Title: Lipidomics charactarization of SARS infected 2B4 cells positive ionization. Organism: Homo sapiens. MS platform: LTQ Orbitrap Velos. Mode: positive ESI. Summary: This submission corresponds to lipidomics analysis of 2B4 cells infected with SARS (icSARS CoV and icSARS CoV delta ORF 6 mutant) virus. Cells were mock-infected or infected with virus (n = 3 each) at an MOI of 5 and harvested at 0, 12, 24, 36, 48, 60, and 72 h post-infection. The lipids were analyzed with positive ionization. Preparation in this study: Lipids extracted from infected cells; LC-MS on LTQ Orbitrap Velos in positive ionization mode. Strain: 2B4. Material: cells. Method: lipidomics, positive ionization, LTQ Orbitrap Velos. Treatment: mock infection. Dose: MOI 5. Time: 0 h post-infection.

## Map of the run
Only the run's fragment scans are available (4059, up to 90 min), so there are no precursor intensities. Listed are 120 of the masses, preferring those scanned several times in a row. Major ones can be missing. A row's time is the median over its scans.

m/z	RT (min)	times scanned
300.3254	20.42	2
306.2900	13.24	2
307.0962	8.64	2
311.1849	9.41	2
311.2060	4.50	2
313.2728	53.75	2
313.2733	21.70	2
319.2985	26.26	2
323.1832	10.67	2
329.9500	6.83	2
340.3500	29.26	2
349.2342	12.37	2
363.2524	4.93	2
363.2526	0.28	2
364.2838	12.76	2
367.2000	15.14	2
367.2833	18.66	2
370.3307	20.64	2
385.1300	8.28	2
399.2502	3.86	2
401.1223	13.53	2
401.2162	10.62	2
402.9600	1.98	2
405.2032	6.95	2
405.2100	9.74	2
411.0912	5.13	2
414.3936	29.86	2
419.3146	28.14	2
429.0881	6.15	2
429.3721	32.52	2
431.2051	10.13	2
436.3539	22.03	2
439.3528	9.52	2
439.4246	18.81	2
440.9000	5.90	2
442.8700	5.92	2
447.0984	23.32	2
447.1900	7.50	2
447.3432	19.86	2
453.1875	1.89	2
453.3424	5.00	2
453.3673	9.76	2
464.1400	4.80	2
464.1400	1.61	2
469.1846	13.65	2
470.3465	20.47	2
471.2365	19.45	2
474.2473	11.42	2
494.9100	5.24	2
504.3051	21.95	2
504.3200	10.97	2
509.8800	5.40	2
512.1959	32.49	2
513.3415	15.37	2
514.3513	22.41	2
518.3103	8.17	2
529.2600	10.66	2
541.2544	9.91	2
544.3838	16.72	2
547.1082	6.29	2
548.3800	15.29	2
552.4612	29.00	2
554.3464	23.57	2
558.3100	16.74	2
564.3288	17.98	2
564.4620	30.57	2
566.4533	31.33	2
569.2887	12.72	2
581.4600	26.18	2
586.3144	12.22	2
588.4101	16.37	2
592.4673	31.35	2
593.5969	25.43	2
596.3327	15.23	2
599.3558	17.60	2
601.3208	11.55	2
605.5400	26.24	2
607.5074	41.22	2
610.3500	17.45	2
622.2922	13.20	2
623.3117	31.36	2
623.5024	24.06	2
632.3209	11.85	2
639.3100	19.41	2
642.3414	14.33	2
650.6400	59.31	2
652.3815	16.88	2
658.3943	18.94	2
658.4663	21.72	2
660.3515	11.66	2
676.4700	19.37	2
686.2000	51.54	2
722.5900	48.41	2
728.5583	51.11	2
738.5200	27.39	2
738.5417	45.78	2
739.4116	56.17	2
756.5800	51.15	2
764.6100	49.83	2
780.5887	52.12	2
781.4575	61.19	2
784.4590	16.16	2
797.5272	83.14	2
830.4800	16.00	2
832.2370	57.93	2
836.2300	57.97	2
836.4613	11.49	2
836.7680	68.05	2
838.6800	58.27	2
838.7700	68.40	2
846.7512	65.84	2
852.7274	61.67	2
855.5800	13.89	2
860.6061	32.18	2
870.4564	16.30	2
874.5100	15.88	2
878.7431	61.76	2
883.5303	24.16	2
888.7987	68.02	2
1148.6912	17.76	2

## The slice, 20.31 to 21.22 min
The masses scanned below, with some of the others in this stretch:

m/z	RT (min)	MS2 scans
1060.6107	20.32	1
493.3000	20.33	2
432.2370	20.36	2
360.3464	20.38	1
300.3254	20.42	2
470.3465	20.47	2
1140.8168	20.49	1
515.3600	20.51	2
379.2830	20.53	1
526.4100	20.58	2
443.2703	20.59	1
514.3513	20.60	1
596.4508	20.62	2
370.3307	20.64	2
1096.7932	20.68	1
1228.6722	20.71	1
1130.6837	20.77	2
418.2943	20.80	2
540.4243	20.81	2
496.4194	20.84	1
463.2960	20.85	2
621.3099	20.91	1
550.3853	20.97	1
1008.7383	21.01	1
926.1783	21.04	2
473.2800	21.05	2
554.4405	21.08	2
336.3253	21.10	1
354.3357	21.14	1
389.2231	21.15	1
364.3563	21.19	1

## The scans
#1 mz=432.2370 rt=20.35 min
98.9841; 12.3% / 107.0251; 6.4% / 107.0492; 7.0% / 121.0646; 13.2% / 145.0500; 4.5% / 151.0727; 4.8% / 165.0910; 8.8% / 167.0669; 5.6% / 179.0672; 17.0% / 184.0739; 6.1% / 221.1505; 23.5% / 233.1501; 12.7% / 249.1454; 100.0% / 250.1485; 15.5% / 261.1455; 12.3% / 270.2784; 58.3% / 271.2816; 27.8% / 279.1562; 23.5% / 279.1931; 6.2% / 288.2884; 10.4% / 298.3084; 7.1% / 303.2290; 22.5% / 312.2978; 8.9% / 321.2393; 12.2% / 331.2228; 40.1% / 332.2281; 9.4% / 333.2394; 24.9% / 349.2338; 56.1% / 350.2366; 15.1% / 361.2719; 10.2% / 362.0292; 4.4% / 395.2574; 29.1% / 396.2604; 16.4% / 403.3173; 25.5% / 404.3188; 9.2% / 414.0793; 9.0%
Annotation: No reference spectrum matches. No formula scored well. Precursor loses HCl to 396.2604. By mass alone: 165.0910 C10H13O2+, 121.0646 C8H9O+, 107.0492 C7H7O+.

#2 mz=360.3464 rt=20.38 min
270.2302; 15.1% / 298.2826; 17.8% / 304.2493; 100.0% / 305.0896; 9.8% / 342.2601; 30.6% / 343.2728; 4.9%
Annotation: Tentative composition C21H46NO3+. This scan alone may not settle the call. Much of the strong signal is not assigned to this ion.

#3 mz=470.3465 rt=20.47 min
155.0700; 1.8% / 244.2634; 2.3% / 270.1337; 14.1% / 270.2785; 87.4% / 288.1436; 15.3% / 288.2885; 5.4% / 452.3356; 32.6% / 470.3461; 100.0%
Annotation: Tentative composition C26H48NO6+. This scan alone may not settle the call.
Fragment ions: 270.1337 = C13H20NO5+; 270.2785 = C17H36NO+; 288.1436 = C13H22NO6+ (loss of C13H26); 288.2885 = C17H38NO2+ (loss of C9H10O4); 452.3356 = C26H46NO5+ (loss of H2O); 470.3461 = C26H48NO6+ (precursor)

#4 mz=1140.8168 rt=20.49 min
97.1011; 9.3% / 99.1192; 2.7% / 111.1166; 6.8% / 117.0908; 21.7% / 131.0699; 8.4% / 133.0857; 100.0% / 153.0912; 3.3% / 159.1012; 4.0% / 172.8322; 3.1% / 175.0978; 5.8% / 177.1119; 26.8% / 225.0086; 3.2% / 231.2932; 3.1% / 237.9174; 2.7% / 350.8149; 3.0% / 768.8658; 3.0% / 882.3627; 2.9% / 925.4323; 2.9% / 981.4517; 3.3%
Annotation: Tentatively Polyethylene glycol cetyl ether, CCCCCCCCCCCCCCCCOCCOCCOCCOCCOCCOCCOCCOCCOCCOCCOCCOCCOCCOCCOCCOCCOCCOCCOCCOCCO or a related isomer (C56H114O21, [M+NH4]+).
Fragment ions: 97.1011 = C7H13+; 111.1166 = C8H15+; 117.0908 = C6H13O2+; 131.0699 = C6H11O3+; 133.0857 = C6H13O3+; 159.1012 = C8H15O3+; 177.1119 = C8H17O4+

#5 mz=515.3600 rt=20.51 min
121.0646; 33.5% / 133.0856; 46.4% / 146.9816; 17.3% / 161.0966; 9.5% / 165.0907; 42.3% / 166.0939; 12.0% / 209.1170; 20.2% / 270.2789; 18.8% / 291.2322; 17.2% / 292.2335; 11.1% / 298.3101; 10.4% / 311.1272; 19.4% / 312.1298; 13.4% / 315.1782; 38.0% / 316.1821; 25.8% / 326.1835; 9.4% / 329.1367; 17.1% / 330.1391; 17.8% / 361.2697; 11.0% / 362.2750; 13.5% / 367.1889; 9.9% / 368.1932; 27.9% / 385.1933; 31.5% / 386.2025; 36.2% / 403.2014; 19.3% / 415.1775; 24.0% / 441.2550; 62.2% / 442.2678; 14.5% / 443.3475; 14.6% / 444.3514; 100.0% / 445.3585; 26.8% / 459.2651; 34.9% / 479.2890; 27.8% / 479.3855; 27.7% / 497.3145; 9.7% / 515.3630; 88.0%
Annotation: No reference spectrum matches. No formula scored well. By mass alone: 133.0856 C6H13O3+, 121.0646 C8H9O+. Possible markers: 133.0856 (polyethylene glycol unit).

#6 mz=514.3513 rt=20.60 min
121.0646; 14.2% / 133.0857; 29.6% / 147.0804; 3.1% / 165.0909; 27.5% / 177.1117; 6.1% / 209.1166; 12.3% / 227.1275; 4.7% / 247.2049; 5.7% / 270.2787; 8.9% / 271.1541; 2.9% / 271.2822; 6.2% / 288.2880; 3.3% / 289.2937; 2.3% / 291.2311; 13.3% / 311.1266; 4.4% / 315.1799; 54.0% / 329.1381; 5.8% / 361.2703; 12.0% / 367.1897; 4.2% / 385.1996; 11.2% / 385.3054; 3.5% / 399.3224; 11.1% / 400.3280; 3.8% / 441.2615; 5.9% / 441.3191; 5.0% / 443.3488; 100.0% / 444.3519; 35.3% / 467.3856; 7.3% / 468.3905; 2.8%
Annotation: Likely formula C31H44O5 ([M+NH4]+, ion C31H48NO5+).

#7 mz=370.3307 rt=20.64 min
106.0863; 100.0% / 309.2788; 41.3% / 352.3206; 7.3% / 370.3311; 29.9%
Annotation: Probably FA 18:1 amide of diethanolamine, C22H43NO3, as [M+H]+.
Fragment ions: 106.0863 = C4H12NO2+; 309.2788 = C20H37O2+ (loss of C2H7NO); 352.3206 = C22H42NO2+ (loss of H2O); 370.3311 = C22H44NO3+ (precursor)

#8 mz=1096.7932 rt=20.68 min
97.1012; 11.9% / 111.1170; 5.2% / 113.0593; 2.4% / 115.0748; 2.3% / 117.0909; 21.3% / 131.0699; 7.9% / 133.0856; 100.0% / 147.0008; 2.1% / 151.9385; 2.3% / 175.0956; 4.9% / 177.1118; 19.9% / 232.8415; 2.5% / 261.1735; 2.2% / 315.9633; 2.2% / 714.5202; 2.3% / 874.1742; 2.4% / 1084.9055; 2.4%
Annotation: Likely formula C54H110O20 ([M+NH4]+, ion C54H114NO20+).
Fragment ions: 97.1012 = C7H13+; 111.1170 = C8H15+; 117.0909 = C6H13O2+; 131.0699 = C6H11O3+; 133.0856 = C6H13O3+; 175.0956 = C8H15O4+; 177.1118 = C8H17O4+
Chance of each structure for C54H110O20 [M+NH4]+: CCCCCCCCCCCCCCCCOCCOCCOCCOCCOCCOCCOCCOCCOCCOCCOCCOCCOCCOCCOCCOCCOCCOCCOCCO 45%; other 55%

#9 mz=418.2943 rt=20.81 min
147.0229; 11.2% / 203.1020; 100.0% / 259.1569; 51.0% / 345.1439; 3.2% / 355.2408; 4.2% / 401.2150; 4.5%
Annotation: Tentative composition C25H40NO4+. This scan alone may not settle the call. Much of the strong signal is not assigned to this ion.

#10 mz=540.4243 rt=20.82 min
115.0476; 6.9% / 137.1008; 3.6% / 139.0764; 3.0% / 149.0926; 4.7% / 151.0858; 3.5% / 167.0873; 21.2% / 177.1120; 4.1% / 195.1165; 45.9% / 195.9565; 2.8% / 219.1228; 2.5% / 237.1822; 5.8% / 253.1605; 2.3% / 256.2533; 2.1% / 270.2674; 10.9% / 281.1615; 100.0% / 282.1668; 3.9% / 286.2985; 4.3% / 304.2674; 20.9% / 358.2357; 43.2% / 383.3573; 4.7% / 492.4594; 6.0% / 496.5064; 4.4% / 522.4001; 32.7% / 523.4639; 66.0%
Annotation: Tentative composition C31H58NO6+.
Fragment ions: 195.1165 = C15H15+; 281.1615 = C15H23NO4+•

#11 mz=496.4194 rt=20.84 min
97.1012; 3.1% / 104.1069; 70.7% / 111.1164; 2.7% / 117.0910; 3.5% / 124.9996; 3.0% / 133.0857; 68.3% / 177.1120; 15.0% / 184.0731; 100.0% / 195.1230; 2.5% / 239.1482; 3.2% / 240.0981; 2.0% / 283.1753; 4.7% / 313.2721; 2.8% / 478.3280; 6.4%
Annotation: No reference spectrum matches. No formula scored well. By mass alone: 133.0857 C6H13O3+, 104.1069 C5H14NO+. Possible markers: 133.0857 (polyethylene glycol unit), 104.1069 (choline).

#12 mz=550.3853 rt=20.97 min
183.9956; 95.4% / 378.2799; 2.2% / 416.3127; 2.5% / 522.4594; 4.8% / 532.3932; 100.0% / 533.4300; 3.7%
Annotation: Tentative composition C28H57NO7P+. This scan alone may not settle the call.

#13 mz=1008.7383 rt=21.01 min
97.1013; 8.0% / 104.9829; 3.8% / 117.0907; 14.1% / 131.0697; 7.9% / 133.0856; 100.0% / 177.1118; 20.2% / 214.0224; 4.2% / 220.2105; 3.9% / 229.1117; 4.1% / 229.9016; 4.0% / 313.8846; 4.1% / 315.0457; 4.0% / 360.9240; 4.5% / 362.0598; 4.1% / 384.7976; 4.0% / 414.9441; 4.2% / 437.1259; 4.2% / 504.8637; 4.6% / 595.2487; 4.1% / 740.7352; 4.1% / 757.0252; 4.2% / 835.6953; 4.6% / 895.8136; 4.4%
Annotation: Likely formula C50H102O18 ([M+NH4]+, ion C50H106NO18+).
Fragment ions: 97.1013 = C7H13+; 117.0907 = C6H13O2+; 131.0697 = C6H11O3+; 133.0856 = C6H13O3+; 177.1118 = C8H17O4+
Chance of each structure for C50H102O18 [M+NH4]+: CCCCCCCCCCCCCCCCOCCOCCOCCOCCOCCOCCOCCOCCOCCOCCOCCOCCOCCOCCOCCOCCOCCO 52%; other 48%

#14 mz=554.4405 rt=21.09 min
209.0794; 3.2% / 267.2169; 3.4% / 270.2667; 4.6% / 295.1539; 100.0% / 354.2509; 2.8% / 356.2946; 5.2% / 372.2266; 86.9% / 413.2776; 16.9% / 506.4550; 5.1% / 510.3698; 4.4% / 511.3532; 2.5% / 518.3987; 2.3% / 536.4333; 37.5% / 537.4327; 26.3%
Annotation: Ion formula C32H60NO6+; adduct and structure open. This scan alone may not settle the call.

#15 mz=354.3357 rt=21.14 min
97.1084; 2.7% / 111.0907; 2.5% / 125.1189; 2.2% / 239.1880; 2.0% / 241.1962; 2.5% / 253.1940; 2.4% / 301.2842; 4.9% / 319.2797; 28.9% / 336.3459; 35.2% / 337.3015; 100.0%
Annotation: Tentative composition C22H44NO2+. This scan alone may not settle the call. Much of the strong signal is not assigned to this ion.

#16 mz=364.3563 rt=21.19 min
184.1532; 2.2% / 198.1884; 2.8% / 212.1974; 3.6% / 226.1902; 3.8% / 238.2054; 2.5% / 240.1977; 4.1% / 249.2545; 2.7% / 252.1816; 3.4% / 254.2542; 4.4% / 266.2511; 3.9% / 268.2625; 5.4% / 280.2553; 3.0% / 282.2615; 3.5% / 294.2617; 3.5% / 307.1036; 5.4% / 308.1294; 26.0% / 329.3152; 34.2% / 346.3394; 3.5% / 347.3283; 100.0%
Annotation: Ion formula C24H46NO+; adduct and structure open. This scan alone may not settle the call.

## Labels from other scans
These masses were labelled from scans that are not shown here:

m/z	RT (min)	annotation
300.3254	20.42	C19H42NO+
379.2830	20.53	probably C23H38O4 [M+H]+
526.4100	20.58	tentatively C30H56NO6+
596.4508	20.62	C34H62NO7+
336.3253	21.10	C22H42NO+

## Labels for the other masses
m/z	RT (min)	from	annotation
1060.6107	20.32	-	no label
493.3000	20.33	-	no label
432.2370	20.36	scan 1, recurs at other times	no label (perhaps background, or a peak's tail)
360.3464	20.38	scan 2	tentatively C21H46NO3+ (the spectrum may be mixed)
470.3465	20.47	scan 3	tentatively C26H48NO6+
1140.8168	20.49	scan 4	tentatively Polyethylene glycol cetyl ether or an isomer, C56H114O21 [M+NH4]+, usually a lab contaminant
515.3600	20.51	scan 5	no label
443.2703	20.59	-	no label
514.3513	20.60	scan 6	probably C31H44O5 [M+NH4]+
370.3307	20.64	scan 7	likely FA 18:1 amide of diethanolamine, C22H43NO3 [M+H]+, usually a lab contaminant
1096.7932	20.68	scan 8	probably C54H110O20 [M+NH4]+
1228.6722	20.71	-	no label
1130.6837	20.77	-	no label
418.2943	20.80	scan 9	tentatively C25H40NO4+ (the spectrum may be mixed)
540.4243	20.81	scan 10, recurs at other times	tentatively C31H58NO6+ (perhaps background, or a peak's tail)
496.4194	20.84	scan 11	no label
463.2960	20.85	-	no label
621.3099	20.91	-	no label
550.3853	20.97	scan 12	tentatively C28H57NO7P+
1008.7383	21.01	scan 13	probably C50H102O18 [M+NH4]+
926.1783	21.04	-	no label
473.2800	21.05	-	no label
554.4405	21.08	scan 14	probably C32H60NO6+
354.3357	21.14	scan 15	tentatively C22H44NO2+ (the spectrum may be mixed)
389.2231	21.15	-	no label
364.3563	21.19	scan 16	probably C24H46NO+